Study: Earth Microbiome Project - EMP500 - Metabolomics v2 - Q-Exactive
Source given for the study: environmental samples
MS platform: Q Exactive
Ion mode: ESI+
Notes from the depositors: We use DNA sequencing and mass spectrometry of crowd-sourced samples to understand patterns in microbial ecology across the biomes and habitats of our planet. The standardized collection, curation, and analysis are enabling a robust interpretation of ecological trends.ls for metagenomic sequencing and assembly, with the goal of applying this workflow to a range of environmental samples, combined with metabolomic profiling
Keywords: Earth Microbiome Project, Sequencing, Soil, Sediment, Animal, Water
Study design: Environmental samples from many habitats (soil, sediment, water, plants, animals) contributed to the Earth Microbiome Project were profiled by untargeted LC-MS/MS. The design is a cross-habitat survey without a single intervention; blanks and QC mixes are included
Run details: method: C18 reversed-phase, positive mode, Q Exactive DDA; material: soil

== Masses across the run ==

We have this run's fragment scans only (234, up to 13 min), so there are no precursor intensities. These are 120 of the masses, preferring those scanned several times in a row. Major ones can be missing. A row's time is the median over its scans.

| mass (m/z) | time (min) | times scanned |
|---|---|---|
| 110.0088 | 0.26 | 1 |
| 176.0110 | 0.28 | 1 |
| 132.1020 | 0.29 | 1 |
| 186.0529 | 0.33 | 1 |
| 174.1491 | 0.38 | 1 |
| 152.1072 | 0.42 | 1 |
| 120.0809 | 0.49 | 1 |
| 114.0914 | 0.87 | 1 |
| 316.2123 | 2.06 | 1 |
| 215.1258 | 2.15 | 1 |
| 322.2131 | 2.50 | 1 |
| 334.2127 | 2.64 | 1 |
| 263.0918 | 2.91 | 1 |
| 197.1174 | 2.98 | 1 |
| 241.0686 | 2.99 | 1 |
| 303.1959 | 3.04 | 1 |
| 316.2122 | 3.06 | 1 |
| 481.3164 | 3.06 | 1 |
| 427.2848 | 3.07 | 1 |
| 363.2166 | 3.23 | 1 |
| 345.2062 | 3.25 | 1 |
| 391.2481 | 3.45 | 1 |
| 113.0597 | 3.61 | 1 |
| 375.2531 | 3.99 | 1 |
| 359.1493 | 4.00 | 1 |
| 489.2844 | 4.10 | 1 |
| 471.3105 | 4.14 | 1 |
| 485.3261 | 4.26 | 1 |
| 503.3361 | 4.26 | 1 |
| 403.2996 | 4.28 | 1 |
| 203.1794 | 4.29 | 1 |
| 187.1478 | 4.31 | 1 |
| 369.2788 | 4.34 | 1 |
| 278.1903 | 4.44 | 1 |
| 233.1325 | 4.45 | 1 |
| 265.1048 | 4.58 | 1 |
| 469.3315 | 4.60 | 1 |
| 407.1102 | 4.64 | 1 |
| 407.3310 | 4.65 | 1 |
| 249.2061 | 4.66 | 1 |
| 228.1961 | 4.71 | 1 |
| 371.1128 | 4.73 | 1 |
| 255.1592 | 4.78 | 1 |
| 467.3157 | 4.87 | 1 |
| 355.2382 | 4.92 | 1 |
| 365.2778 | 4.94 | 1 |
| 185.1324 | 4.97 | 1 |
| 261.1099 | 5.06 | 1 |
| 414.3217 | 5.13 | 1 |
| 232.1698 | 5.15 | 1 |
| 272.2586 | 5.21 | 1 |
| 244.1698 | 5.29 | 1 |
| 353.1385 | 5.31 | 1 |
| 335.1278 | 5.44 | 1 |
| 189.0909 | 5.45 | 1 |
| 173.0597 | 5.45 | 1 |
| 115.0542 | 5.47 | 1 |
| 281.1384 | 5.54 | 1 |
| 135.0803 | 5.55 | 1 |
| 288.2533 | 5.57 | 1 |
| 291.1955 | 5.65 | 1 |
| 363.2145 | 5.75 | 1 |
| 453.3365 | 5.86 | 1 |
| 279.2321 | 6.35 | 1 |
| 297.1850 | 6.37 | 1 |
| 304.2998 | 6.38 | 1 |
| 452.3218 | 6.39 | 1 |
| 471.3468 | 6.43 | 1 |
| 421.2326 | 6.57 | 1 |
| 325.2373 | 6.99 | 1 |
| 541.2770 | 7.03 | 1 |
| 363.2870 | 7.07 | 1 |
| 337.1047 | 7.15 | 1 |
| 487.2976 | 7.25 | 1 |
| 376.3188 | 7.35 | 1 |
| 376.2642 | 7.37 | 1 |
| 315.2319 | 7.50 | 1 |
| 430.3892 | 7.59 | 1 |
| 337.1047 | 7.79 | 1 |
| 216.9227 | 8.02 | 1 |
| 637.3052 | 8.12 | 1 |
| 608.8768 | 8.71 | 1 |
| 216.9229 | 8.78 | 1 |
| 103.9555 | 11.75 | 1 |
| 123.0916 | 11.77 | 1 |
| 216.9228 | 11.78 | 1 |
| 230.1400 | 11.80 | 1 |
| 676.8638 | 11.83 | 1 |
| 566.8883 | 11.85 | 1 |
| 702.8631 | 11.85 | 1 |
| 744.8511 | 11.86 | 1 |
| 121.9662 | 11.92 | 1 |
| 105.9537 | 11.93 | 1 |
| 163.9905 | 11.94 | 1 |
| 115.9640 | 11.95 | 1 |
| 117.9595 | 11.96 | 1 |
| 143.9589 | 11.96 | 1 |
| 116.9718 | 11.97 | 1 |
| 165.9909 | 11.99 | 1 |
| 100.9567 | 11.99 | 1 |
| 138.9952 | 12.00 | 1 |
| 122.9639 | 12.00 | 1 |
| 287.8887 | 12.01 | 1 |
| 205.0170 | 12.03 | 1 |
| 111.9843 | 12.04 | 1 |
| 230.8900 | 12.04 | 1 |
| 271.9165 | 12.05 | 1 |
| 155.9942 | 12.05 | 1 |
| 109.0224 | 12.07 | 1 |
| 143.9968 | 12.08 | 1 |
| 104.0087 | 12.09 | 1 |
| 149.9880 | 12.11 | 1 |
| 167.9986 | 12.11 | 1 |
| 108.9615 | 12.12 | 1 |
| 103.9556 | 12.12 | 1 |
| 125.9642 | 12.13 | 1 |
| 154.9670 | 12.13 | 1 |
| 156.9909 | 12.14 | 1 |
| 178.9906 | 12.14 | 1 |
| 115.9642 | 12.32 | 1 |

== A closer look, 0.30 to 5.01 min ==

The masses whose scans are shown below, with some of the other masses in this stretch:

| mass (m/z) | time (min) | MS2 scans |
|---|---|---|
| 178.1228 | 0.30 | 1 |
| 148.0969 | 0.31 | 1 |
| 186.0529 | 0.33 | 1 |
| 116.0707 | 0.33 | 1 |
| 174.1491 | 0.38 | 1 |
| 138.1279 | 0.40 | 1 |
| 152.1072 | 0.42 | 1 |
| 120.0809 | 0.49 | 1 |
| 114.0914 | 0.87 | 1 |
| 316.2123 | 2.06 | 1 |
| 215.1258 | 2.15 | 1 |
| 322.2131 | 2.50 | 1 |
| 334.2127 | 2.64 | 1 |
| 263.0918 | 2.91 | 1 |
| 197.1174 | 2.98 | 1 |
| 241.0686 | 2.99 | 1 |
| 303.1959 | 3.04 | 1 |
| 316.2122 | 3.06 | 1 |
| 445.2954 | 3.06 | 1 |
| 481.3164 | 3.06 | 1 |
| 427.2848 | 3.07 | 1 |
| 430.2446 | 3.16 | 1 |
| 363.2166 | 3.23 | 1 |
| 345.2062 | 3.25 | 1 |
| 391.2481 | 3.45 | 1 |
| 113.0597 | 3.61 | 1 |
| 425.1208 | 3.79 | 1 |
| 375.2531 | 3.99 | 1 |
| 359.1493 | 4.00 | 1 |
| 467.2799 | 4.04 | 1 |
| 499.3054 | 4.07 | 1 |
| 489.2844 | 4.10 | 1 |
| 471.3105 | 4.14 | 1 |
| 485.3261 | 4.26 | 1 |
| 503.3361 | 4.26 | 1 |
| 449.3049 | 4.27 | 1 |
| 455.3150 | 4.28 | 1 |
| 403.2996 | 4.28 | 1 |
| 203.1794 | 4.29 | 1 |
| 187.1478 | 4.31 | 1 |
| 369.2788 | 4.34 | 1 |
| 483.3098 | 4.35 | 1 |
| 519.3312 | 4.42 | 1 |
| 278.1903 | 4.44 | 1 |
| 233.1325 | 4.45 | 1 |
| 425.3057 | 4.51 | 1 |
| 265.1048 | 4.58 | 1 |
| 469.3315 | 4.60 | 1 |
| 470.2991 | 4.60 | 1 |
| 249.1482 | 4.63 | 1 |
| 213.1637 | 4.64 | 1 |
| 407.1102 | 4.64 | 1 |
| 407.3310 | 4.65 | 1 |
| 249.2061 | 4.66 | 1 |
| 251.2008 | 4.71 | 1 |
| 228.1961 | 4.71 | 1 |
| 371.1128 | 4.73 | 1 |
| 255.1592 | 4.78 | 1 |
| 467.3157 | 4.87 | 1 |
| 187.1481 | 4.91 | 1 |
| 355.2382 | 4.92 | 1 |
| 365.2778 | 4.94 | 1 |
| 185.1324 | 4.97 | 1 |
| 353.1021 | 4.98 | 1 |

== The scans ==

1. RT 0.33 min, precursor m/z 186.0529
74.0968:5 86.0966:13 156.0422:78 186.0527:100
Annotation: The ion is C6H13KNO3+. Class: Carboxylic acids and derivatives. This ion alone may not settle the call.
Assigned peaks:
  74.0968: C4H12N+
  86.0966: C5H12N+
  156.0422: C5H11KNO2+
  186.0527: C6H13KNO3+ precursor

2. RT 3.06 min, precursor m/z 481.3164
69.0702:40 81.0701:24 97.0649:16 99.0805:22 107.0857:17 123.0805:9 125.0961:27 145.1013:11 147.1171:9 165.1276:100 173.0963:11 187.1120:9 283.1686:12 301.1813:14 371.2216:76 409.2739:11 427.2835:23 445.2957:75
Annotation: The ion is C27H45O7+. Class: Steroids and steroid derivatives.
Structure candidates for C27H44O7 [M+H]+, most likely first:
  Ecdysterone, CC(C)(O)CCC(O)C(C)(O)C1CCC2(O)C3=CC(=O)C4CC(O)C(O)CC4(C)C3CCC12C: 0.12
  other: 0.88
Assigned peaks:
  69.0702: C5H9+
  81.0701: C6H9+
  97.0649: C6H9O+
  99.0805: C6H11O+
  107.0857: C8H11+
  123.0805: C8H11O+
  125.0961: C8H13O+
  145.1013: C11H13+
  147.1171: C11H15+
  165.1276: C11H17O+
  173.0963: C12H13O+
  187.1120: C13H15O+
  409.2739: C27H37O3+
  427.2835: C27H39O4+
  445.2957: C27H41O5+

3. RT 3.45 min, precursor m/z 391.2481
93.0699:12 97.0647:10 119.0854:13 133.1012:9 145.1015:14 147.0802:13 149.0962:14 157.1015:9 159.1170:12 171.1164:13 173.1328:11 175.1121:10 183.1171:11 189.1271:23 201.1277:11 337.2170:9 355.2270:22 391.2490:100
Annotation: Ion C23H35O5+, likely [M+H]+ of C23H34O5; structure open. Class: Steroids and steroid derivatives.
Assigned peaks:
  93.0699: C7H9+
  97.0647: C6H9O+
  119.0854: C9H11+
  133.1012: C10H13+
  145.1015: C11H13+
  147.0802: C10H11O+
  149.0962: C10H13O+
  157.1015: C12H13+
  159.1170: C12H15+
  171.1164: C13H15+
  173.1328: C13H17+
  175.1121: C12H15O+
  183.1171: C14H15+
  189.1271: C13H17O+
  201.1277: C14H17O+
  337.2170: C23H29O2+
  355.2270: C23H31O3+
  391.2490: C23H35O5+ precursor

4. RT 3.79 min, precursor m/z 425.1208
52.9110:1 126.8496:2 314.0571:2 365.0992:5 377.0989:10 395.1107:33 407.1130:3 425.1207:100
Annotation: The ion is C21H22NaO8+.
Assigned peaks:
  365.0992: C19H18NaO6+
  377.0989: C20H18NaO6+
  395.1107: C20H20NaO7+
  425.1207: C21H22NaO8+ precursor

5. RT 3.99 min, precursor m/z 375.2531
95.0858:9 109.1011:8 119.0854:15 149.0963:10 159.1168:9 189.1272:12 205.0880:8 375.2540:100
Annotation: The ion is C23H35O4+.
Structure candidates for C23H34O4 [M+H]+, most likely first:
  CC1OC(=O)C23CCC4C(CCC5CC6(CCC54C)OCCO6)C2CCC13: 0.11
  COC(=O)C1=CC(O)=C(O)C2CC3C(C)(CCC4C(C)(C)CCCC43C)C12: 0.04
  CC(=O)OC1CCC2(C)C(CCC34OC35CCC(C(C)=O)C5(C)CCC24)C1: 0.03
  other: 0.82
Assigned peaks:
  95.0858: C7H11+
  109.1011: C8H13+
  119.0854: C9H11+
  149.0963: C10H13O+
  159.1168: C12H15+
  189.1272: C13H17O+
  375.2540: C23H35O4+ precursor

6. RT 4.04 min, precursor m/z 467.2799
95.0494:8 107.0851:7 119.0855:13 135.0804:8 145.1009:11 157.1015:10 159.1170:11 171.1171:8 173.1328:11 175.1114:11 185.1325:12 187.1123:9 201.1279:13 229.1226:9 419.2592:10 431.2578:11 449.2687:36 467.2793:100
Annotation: Ion formula probably C29H39O5+.
Assigned peaks:
  95.0494: C6H7O+
  107.0851: C8H11+
  119.0855: C9H11+
  135.0804: C9H11O+
  145.1009: C11H13+
  157.1015: C12H13+
  159.1170: C12H15+
  171.1171: C13H15+
  173.1328: C13H17+
  175.1114: C12H15O+
  185.1325: C14H17+
  187.1123: C13H15O+
  201.1279: C14H17O+
  229.1226: C15H17O2+
  419.2592: C28H35O3+
  431.2578: C29H35O3+
  449.2687: C29H37O4+
  467.2793: C29H39O5+ precursor

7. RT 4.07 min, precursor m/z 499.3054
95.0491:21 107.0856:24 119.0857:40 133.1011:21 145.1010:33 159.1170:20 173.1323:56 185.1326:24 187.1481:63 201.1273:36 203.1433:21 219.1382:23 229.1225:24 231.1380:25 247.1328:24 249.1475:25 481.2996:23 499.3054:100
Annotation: The ion is C30H43O6+.
Assigned peaks:
  95.0491: C6H7O+
  107.0856: C8H11+
  119.0857: C9H11+
  133.1011: C10H13+
  145.1010: C11H13+
  159.1170: C12H15+
  173.1323: C13H17+
  185.1326: C14H17+
  187.1481: C14H19+
  201.1273: C14H17O+
  203.1433: C14H19O+
  219.1382: C14H19O2+
  229.1225: C15H17O2+
  231.1380: C15H19O2+
  247.1328: C15H19O3+
  499.3054: C30H43O6+ precursor

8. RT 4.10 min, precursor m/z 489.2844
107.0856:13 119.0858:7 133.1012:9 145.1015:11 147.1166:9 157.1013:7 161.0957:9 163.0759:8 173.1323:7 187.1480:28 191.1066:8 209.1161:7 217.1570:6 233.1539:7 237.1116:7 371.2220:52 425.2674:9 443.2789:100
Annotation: The ion is C28H41O7+.
Assigned peaks:
  107.0856: C8H11+
  119.0858: C9H11+
  133.1012: C10H13+
  145.1015: C11H13+
  147.1166: C11H15+
  157.1013: C12H13+
  161.0957: C11H13O+
  163.0759: C10H11O2+
  173.1323: C13H17+
  187.1480: C14H19+
  191.1066: C12H15O2+
  233.1539: C15H21O2+
  237.1116: C13H17O4+
  371.2220: C23H31O4+
  443.2789: C27H39O5+

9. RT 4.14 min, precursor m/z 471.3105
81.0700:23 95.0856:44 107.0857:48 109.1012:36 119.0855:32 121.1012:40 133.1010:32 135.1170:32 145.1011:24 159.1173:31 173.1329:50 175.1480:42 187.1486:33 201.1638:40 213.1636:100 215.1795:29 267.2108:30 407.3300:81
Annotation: Ion formula probably C29H43O5+.
Assigned peaks:
  81.0700: C6H9+
  95.0856: C7H11+
  107.0857: C8H11+
  109.1012: C8H13+
  119.0855: C9H11+
  121.1012: C9H13+
  133.1010: C10H13+
  135.1170: C10H15+
  145.1011: C11H13+
  159.1173: C12H15+
  173.1329: C13H17+
  175.1480: C13H19+
  187.1486: C14H19+
  201.1638: C15H21+
  213.1636: C16H21+
  215.1795: C16H23+
  267.2108: C20H27+

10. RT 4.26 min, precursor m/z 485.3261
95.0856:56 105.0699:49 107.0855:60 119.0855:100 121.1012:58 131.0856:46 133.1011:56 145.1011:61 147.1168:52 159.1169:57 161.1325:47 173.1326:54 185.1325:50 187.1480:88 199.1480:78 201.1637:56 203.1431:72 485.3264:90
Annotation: Level 3: related to the [M+H-H2O]+ ion of Asiatic Acid, CC1CCC2(C(=O)O)CCC3(C)C(=CCC4C5(C)CC(O)C(O)C(C)(CO)C5CCC43C)C2C1C, with +O -H2 (+13.9793 Da). (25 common, 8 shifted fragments) Ion formula C30H45O5+. Reads as CH2 oxidized to a carbonyl. The scaffold is a hypothesis.
Assigned peaks:
  95.0856: C7H11+
  105.0699: C8H9+
  107.0855: C8H11+
  119.0855: C9H11+
  121.1012: C9H13+
  131.0856: C10H11+
  133.1011: C10H13+
  145.1011: C11H13+
  147.1168: C11H15+
  159.1169: C12H15+
  161.1325: C12H17+
  173.1326: C13H17+
  187.1480: C14H19+
  199.1480: C15H19+
  201.1637: C15H21+
  203.1431: C14H19O+
  485.3264: C30H45O5+ precursor

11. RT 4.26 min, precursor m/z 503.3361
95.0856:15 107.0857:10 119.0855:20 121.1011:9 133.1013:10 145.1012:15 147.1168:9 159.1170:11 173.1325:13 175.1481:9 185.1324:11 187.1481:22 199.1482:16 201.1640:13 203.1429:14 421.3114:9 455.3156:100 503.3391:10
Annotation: The ion is C30H47O6+.
Assigned peaks:
  95.0856: C7H11+
  107.0857: C8H11+
  119.0855: C9H11+
  121.1011: C9H13+
  133.1013: C10H13+
  145.1012: C11H13+
  147.1168: C11H15+
  159.1170: C12H15+
  173.1325: C13H17+
  175.1481: C13H19+
  185.1324: C14H17+
  187.1481: C14H19+
  199.1482: C15H19+
  201.1640: C15H21+
  203.1429: C14H19O+
  421.3114: C29H41O2+
  455.3156: C29H43O4+
  503.3391: C30H47O6+ precursor

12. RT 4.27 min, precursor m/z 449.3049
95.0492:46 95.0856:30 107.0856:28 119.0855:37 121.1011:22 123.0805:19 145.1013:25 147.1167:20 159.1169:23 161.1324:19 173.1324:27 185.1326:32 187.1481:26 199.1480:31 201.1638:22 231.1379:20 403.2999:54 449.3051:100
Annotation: The ion is C30H41O3+.
Assigned peaks:
  95.0492: C6H7O+
  95.0856: C7H11+
  107.0856: C8H11+
  119.0855: C9H11+
  121.1011: C9H13+
  123.0805: C8H11O+
  145.1013: C11H13+
  147.1167: C11H15+
  159.1169: C12H15+
  161.1324: C12H17+
  173.1324: C13H17+
  185.1326: C14H17+
  187.1481: C14H19+
  199.1480: C15H19+
  201.1638: C15H21+
  231.1379: C15H19O2+
  403.2999: C29H39O+
  449.3051: C30H41O3+ precursor

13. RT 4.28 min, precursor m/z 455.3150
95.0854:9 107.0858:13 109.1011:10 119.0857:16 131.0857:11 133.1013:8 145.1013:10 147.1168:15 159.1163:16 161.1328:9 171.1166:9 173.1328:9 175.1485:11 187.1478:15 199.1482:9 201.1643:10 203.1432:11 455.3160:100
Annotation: The ion is C29H43O4+.
Assigned peaks:
  95.0854: C7H11+
  107.0858: C8H11+
  109.1011: C8H13+
  119.0857: C9H11+
  131.0857: C10H11+
  133.1013: C10H13+
  145.1013: C11H13+
  147.1168: C11H15+
  159.1163: C12H15+
  161.1328: C12H17+
  171.1166: C13H15+
  173.1328: C13H17+
  175.1485: C13H19+
  187.1478: C14H19+
  199.1482: C15H19+
  201.1643: C15H21+
  203.1432: C14H19O+
  455.3160: C29H43O4+ precursor

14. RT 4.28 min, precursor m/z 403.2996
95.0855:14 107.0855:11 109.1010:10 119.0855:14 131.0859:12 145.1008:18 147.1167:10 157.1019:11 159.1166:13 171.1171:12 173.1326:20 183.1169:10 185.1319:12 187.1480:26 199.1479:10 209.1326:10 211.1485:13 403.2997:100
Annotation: The ion is C29H39O+. This ion alone may not settle the call.
Assigned peaks:
  95.0855: C7H11+
  107.0855: C8H11+
  109.1010: C8H13+
  119.0855: C9H11+
  131.0859: C10H11+
  145.1008: C11H13+
  147.1167: C11H15+
  157.1019: C12H13+
  159.1166: C12H15+
  171.1171: C13H15+
  173.1326: C13H17+
  183.1169: C14H15+
  185.1319: C14H17+
  187.1480: C14H19+
  199.1479: C15H19+
  209.1326: C16H17+
  211.1485: C16H19+
  403.2997: C29H39O+ precursor

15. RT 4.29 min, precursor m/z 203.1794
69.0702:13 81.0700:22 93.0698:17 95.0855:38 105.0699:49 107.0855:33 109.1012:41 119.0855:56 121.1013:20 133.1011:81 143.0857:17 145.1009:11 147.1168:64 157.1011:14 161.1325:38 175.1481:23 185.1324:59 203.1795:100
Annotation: The ion is C15H23+.
Assigned peaks:
  69.0702: C5H9+
  81.0700: C6H9+
  93.0698: C7H9+
  95.0855: C7H11+
  105.0699: C8H9+
  107.0855: C8H11+
  109.1012: C8H13+
  119.0855: C9H11+
  121.1013: C9H13+
  133.1011: C10H13+
  145.1009: C11H13+
  147.1168: C11H15+
  161.1325: C12H17+
  175.1481: C13H19+
  203.1795: C15H23+ precursor

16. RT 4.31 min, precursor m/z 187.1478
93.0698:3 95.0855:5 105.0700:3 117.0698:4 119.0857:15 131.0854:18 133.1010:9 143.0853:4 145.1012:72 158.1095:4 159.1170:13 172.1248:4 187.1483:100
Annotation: The ion is C14H19+.
Assigned peaks:
  93.0698: C7H9+
  95.0855: C7H11+
  105.0700: C8H9+
  117.0698: C9H9+
  119.0857: C9H11+
  131.0854: C10H11+
  133.1010: C10H13+
  143.0853: C11H11+
  145.1012: C11H13+
  159.1170: C12H15+
  187.1483: C14H19+ precursor

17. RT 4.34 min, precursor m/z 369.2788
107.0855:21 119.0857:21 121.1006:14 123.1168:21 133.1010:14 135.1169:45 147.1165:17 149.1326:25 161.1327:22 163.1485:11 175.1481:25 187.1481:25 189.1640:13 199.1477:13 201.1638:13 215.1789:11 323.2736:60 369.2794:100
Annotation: The ion is C25H37O2+.
Assigned peaks:
  107.0855: C8H11+
  119.0857: C9H11+
  121.1006: C9H13+
  123.1168: C9H15+
  133.1010: C10H13+
  135.1169: C10H15+
  147.1165: C11H15+
  149.1326: C11H17+
  161.1327: C12H17+
  163.1485: C12H19+
  175.1481: C13H19+
  187.1481: C14H19+
  189.1640: C14H21+
  199.1477: C15H19+
  201.1638: C15H21+
  215.1789: C16H23+
  323.2736: C24H35+
  369.2794: C25H37O2+ precursor

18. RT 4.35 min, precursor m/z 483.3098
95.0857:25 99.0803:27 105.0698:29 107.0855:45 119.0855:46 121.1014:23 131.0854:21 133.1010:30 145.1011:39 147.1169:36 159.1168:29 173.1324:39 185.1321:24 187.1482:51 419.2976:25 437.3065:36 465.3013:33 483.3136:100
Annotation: The ion is C30H43O5+.
Assigned peaks:
  95.0857: C7H11+
  99.0803: C6H11O+
  105.0698: C8H9+
  107.0855: C8H11+
  119.0855: C9H11+
  121.1014: C9H13+
  131.0854: C10H11+
  133.1010: C10H13+
  145.1011: C11H13+
  147.1169: C11H15+
  159.1168: C12H15+
  173.1324: C13H17+
  185.1321: C14H17+
  187.1482: C14H19+
  437.3065: C29H41O3+
  465.3013: C30H41O4+
  483.3136: C30H43O5+ precursor

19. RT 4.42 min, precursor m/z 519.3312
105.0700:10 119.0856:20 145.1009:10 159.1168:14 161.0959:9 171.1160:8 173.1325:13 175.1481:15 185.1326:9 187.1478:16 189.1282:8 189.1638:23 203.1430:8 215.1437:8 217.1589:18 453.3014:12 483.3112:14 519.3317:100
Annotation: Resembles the [M+H-H2O]+ spectrum of Arjungenin (CC1(C)CCC2(C(=O)O)CCC3(C)C(=CCC4C5(C)CC(O)C(O)C(C)(CO)C5CCC43C)C2C1O, m/z 487.3418); the precursor differs by +O2. 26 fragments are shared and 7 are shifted. Ion formula C30H47O7+. Treat the relationship as a lead only.
Assigned peaks:
  105.0700: C8H9+
  119.0856: C9H11+
  145.1009: C11H13+
  159.1168: C12H15+
  171.1160: C13H15+
  173.1325: C13H17+
  175.1481: C13H19+
  185.1326: C14H17+
  187.1478: C14H19+
  189.1282: C13H17O+
  189.1638: C14H21+
  217.1589: C15H21O+
  483.3112: C30H43O5+
  519.3317: C30H47O7+ precursor

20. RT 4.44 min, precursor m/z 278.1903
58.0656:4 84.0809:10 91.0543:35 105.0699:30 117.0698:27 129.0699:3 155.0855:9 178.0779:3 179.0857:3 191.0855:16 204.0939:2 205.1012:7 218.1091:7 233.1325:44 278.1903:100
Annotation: Putatively Amitriptyline (C20H23N, [M+H]+): CN(C)CCC=C1c2ccccc2CCc2ccccc21.
Assigned peaks:
  58.0656: C3H8N+ dimethyliminium
  84.0809: C5H10N+
  91.0543: C7H7+ benzyl/tropylium
  105.0699: C8H9+
  117.0698: C9H9+
  129.0699: C10H9+
  155.0855: C12H11+
  179.0857: C14H11+
  191.0855: C15H11+
  205.1012: C16H13+ (*C=C1c2ccccc2CCc2ccccc21)
  218.1091: C17H14+•
  233.1325: C18H17+
  278.1903: C20H24N+ precursor

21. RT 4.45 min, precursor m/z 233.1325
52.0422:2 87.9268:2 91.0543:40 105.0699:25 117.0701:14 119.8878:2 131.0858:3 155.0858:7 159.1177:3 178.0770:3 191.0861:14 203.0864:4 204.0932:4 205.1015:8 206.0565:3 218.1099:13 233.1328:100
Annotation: The ion is C18H17+.
Assigned peaks:
  91.0543: C7H7+
  105.0699: C8H9+
  117.0701: C9H9+
  131.0858: C10H11+
  155.0858: C12H11+
  191.0861: C15H11+
  203.0864: C16H11+
  205.1015: C16H13+
  218.1099: C17H14+•
  233.1328: C18H17+ precursor

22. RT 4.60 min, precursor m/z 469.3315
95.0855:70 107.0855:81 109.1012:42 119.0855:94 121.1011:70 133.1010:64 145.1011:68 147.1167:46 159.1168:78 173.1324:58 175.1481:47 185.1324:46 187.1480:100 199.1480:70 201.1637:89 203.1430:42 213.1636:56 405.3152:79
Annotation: Level 3: related to the [M+H]+ ion of a known compound, C=C(C)C1CCC2(C(=O)O)CCC3(C)C(CCC4C5(C)CCC(=O)C(C)(C)C5C(O)CC43C)C12, with -H2 (-2.0157 Da). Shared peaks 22, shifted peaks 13. Ion C30H45O4+, neutral C30H44O4. Likely change: two fewer hydrogens (one more ring or double bond). The scaffold is a hypothesis.
Assigned peaks:
  95.0855: C7H11+
  107.0855: C8H11+
  109.1012: C8H13+
  119.0855: C9H11+
  121.1011: C9H13+
  133.1010: C10H13+
  145.1011: C11H13+
  147.1167: C11H15+
  159.1168: C12H15+
  173.1324: C13H17+
  175.1481: C13H19+
  185.1324: C14H17+
  187.1480: C14H19+
  199.1480: C15H19+
  201.1637: C15H21+
  203.1430: C14H19O+
  213.1636: C16H21+
  405.3152: C29H41O+

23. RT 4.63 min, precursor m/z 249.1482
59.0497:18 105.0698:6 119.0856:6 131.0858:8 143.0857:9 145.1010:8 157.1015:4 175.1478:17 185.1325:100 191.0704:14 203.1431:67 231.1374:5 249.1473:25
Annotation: The ion is C15H21O3+.
Assigned peaks:
  59.0497: C3H7O+
  105.0698: C8H9+
  119.0856: C9H11+
  131.0858: C10H11+
  143.0857: C11H11+
  145.1010: C11H13+
  157.1015: C12H13+
  175.1478: C13H19+
  185.1325: C14H17+
  191.0704: C11H11O3+
  203.1431: C14H19O+
  231.1374: C15H19O2+
  249.1473: C15H21O3+ precursor

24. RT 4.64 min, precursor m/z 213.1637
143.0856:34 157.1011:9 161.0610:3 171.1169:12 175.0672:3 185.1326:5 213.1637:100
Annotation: The ion is C16H21+.
Assigned peaks:
  143.0856: C11H11+
  157.1011: C12H13+
  171.1169: C13H15+
  185.1326: C14H17+
  213.1637: C16H21+ precursor

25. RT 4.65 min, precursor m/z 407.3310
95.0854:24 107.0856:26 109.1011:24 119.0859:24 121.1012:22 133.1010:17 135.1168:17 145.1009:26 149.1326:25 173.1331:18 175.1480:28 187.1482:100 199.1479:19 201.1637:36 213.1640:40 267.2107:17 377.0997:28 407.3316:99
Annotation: The ion is C29H43O+. Class: Prenol lipids.
Assigned peaks:
  95.0854: C7H11+
  107.0856: C8H11+
  109.1011: C8H13+
  119.0859: C9H11+
  121.1012: C9H13+
  133.1010: C10H13+
  135.1168: C10H15+
  145.1009: C11H13+
  149.1326: C11H17+
  173.1331: C13H17+
  175.1480: C13H19+
  187.1482: C14H19+
  199.1479: C15H19+
  201.1637: C15H21+
  213.1640: C16H21+
  267.2107: C20H27+
  407.3316: C29H43O+ precursor

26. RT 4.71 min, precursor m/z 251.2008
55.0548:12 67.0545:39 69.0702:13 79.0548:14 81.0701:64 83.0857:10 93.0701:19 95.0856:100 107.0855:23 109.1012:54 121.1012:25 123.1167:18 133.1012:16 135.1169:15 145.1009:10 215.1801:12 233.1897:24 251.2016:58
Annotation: The ion is C16H27O2+.
Assigned peaks:
  55.0548: C4H7+
  67.0545: C5H7+
  69.0702: C5H9+
  79.0548: C6H7+
  81.0701: C6H9+
  83.0857: C6H11+
  93.0701: C7H9+
  95.0856: C7H11+
  107.0855: C8H11+
  109.1012: C8H13+
  121.1012: C9H13+
  123.1167: C9H15+
  133.1012: C10H13+
  135.1169: C10H15+
  215.1801: C16H23+
  233.1897: C16H25O+
  251.2016: C16H27O2+ precursor

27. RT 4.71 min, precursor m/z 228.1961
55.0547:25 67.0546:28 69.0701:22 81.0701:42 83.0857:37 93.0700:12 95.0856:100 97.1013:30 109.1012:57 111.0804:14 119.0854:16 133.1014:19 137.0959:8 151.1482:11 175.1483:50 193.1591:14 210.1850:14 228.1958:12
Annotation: The ion is C13H26NO2+. Class: Fatty Acyls.
Assigned peaks:
  55.0547: C4H7+
  67.0546: C5H7+
  69.0701: C5H9+
  81.0701: C6H9+
  83.0857: C6H11+
  93.0700: C7H9+
  95.0856: C7H11+
  97.1013: C7H13+
  109.1012: C8H13+
  111.0804: C7H11O+
  119.0854: C9H11+
  133.1014: C10H13+
  151.1482: C11H19+
  175.1483: C13H19+
  193.1591: C13H21O+
  210.1850: C13H24NO+
  228.1958: C13H26NO2+ precursor

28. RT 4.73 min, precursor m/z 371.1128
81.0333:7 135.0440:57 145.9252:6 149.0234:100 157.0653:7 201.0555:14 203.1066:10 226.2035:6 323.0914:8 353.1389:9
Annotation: Ion C20H19O7+, likely [M+H]+ of C20H18O7; structure open.
Structure candidates for C20H18O7 [M+H]+, most likely first:
  Sesaminone, O=C(c1ccc2c(c1)OCO2)C1COC(c2ccc3c(c2)OCO3)C1CO: 0.15
  4-Hydroxysesamin, OC1OC(c2ccc3c(c2)OCO3)C2COC(c3ccc4c(c3)OCO4)C12: 0.09
  paulownin, OC12COC(c3ccc4c(c3)OCO4)C1COC2c1ccc2c(c1)OCO2: 0.07
  OC1OCC2C(c3ccc4c(c3)OCO4)OC(c3ccc4c(c3)OCO4)C12: 0.03
  OC1(c2ccc3c(c2)OCO3)OCC2C(c3ccc4c(c3)OCO4)OCC21 (in silico): 0.03
  other: 0.63
Assigned peaks:
  81.0333: C5H5O+
  135.0440: C8H7O2+
  149.0234: C8H5O3+
  157.0653: C11H9O+
  201.0555: C12H9O3+
  203.1066: C13H15O2+
  323.0914: C19H15O5+

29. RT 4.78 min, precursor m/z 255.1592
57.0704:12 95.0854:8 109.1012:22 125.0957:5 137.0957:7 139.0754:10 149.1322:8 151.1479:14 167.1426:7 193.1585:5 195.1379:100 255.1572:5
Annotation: The ion is C14H23O4+.
Assigned peaks:
  57.0704: C4H9+
  95.0854: C7H11+
  109.1012: C8H13+
  125.0957: C8H13O+
  137.0957: C9H13O+
  139.0754: C8H11O2+
  149.1322: C11H17+
  151.1479: C11H19+
  167.1426: C11H19O+
  193.1585: C13H21O+
  195.1379: C12H19O2+
  255.1572: C14H23O4+ precursor

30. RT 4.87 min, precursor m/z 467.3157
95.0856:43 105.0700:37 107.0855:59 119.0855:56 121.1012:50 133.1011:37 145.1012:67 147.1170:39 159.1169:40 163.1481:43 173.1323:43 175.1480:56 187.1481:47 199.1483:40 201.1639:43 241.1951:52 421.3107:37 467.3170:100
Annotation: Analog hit: Asiatic Acid | CC1CCC2(C(=O)O)CCC3(C)C(=CCC4C5(C)CC(O)C(O)C(C)(CO)C5CCC43C)C2C1C | [M+H-H2O]+ | delta -4.0313 | -H4. 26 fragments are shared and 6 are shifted. That gives C30H43O4+. Treat the relationship as a lead only.
Assigned peaks:
  95.0856: C7H11+
  105.0700: C8H9+
  107.0855: C8H11+
  119.0855: C9H11+
  121.1012: C9H13+
  133.1011: C10H13+
  145.1012: C11H13+
  147.1170: C11H15+
  159.1169: C12H15+
  163.1481: C12H19+
  173.1323: C13H17+
  175.1480: C13H19+
  187.1481: C14H19+
  199.1483: C15H19+
  201.1639: C15H21+
  421.3107: C29H41O2+
  467.3170: C30H43O4+ precursor

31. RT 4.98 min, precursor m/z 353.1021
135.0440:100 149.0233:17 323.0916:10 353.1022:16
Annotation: The ion is C20H17O6+.
Structure candidates for C20H18O7 [M+H-H2O]+, most likely first:
  Sesaminone, O=C(c1ccc2c(c1)OCO2)C1COC(c2ccc3c(c2)OCO3)C1CO: 0.13
  paulownin, OC12COC(c3ccc4c(c3)OCO4)C1COC2c1ccc2c(c1)OCO2: 0.09
  4-Hydroxysesamin, OC1OC(c2ccc3c(c2)OCO3)C2COC(c3ccc4c(c3)OCO4)C12: 0.08
  OC1(c2ccc3c(c2)OCO3)OCC2C(c3ccc4c(c3)OCO4)OCC21 (in silico): 0.04
  other: 0.66
Assigned peaks:
  135.0440: C8H7O2+
  149.0233: C8H5O3+
  323.0916: C19H15O5+
  353.1022: C20H17O6+ precursor

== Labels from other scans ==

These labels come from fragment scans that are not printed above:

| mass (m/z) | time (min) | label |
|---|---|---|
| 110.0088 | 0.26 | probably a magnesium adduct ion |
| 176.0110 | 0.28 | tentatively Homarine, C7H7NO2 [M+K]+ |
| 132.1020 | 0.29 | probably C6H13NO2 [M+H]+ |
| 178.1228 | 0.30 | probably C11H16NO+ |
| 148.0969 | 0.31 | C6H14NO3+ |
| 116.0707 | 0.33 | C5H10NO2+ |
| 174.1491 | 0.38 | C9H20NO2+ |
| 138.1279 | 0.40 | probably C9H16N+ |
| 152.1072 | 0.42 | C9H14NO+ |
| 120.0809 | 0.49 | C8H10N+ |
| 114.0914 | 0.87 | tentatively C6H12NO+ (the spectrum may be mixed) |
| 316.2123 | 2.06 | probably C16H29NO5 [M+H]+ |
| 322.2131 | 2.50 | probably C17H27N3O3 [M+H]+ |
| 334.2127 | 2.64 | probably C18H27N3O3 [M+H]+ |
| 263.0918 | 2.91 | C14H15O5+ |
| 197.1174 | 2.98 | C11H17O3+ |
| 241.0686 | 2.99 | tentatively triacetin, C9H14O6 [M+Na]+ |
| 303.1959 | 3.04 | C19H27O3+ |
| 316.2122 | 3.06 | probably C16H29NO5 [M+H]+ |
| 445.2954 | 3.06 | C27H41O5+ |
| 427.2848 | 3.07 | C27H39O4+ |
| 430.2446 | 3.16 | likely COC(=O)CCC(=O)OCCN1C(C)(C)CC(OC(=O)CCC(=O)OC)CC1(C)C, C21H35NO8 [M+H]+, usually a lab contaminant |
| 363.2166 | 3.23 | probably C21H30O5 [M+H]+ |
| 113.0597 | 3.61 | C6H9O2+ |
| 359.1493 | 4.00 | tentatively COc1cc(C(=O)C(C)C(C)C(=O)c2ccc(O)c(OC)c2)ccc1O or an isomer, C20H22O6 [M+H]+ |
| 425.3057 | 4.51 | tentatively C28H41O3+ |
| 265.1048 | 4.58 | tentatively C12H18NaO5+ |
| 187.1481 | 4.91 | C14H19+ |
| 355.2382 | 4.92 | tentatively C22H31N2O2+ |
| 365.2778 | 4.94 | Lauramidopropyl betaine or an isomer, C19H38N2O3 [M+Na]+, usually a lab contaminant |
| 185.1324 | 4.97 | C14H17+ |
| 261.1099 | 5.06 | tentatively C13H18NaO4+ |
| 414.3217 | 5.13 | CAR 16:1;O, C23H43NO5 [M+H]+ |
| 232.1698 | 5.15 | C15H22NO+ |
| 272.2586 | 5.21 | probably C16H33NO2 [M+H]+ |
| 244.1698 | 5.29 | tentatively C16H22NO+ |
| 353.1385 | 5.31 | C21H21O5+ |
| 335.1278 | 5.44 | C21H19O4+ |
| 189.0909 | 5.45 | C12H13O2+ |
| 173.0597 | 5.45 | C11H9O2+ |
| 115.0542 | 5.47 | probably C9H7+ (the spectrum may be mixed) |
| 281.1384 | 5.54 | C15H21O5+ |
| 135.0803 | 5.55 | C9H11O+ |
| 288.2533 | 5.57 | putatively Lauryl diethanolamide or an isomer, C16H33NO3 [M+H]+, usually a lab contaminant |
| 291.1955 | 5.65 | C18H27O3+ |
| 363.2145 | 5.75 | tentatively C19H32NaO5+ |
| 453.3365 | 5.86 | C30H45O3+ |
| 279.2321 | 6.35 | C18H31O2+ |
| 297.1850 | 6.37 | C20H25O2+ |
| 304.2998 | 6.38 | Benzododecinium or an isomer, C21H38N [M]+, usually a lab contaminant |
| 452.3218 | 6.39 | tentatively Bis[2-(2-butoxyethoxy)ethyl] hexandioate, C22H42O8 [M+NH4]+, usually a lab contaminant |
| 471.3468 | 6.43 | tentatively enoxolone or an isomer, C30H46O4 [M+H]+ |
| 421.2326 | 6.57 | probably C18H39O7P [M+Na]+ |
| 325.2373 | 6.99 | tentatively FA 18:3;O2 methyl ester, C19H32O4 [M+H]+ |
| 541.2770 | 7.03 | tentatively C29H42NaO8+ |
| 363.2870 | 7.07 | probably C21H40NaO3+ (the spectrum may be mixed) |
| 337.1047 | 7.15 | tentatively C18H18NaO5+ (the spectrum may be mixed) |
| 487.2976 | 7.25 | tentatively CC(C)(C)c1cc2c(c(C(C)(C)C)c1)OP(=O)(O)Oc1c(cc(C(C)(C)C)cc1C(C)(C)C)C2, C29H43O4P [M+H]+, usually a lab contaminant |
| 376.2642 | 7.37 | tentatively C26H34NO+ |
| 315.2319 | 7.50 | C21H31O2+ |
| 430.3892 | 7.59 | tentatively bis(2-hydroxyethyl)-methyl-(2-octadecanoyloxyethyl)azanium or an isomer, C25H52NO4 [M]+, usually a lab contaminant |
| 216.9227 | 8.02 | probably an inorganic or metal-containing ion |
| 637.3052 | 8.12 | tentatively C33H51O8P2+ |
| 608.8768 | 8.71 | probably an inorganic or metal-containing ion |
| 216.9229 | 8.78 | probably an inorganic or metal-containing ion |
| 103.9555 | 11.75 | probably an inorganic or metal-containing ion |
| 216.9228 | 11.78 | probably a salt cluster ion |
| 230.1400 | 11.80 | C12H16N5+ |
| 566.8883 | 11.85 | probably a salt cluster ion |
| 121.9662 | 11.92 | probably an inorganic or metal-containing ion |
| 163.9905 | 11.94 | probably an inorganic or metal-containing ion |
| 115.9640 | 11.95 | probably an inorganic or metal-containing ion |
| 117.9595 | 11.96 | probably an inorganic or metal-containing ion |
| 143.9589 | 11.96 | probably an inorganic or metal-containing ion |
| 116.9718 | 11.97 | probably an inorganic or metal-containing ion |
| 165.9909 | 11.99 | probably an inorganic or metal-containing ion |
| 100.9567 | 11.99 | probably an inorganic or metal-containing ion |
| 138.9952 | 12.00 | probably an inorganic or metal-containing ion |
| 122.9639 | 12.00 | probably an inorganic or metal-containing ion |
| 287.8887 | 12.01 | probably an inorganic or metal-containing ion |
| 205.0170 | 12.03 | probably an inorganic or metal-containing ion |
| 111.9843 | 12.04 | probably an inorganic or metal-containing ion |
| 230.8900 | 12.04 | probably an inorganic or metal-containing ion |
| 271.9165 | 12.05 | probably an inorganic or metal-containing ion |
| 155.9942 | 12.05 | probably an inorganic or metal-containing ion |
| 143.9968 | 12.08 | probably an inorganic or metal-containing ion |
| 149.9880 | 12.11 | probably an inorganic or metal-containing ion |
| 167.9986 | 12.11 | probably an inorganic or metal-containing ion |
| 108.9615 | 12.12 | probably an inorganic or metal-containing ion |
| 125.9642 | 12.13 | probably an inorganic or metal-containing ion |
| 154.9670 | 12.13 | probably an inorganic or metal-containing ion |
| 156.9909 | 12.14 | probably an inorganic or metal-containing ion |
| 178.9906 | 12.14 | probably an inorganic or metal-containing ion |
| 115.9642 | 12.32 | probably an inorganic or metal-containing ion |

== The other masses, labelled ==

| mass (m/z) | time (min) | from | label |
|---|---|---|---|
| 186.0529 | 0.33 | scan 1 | probably C6H13KNO3+ |
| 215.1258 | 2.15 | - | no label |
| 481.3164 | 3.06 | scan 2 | C27H45O7+ |
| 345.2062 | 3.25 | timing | probably [M+H-H2O]+ of the molecule that gives 363.2166 (C21H30O5) |
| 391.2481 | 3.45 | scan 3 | probably C23H34O5 [M+H]+ |
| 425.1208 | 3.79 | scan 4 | C21H22NaO8+ |
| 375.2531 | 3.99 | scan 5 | C23H35O4+ |
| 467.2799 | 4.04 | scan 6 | tentatively C29H39O5+ |
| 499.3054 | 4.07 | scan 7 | C30H43O6+ |
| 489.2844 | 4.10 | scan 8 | C28H41O7+ |
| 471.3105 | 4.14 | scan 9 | tentatively C29H43O5+ |
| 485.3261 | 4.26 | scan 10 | C30H45O5+ |
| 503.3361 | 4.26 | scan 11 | C30H47O6+ |
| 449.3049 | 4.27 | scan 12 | C30H41O3+ |
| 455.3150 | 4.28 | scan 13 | C29H43O4+ |
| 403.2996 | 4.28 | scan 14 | probably C29H39O+ |
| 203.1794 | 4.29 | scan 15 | C15H23+ |
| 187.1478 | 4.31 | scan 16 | C14H19+ |
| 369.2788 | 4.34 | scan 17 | C25H37O2+ |
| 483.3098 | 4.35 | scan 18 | C30H43O5+ |
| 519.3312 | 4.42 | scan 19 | C30H47O7+ |
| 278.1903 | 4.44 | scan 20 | putatively Amitriptyline, C20H23N [M+H]+ |
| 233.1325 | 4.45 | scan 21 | C18H17+ |
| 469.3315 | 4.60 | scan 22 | probably C30H44O4 [M+H]+ |
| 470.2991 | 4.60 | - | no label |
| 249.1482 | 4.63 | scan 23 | C15H21O3+ |
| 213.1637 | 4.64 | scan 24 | C16H21+ |
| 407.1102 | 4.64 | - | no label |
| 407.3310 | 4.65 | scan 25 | C29H43O+ |
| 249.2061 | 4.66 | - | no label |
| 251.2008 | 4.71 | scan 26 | C16H27O2+ |
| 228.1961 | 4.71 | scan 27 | C13H26NO2+ |
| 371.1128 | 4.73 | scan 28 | probably C20H18O7 [M+H]+ |
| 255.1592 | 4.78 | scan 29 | C14H23O4+ |
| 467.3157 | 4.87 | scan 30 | C30H43O4+ |
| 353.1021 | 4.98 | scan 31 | C20H17O6+ |
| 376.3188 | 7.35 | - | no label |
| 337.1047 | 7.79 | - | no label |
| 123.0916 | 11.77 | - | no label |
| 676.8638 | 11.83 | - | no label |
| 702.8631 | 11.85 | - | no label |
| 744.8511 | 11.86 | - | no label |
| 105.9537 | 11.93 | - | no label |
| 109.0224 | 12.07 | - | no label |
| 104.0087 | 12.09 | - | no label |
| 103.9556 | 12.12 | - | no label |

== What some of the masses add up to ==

- At 3.23 min, 2 masses probably come from one molecule, C21H30O5: 363.2166 [M+H]+ and 345.2062 [M+H-H2O]+.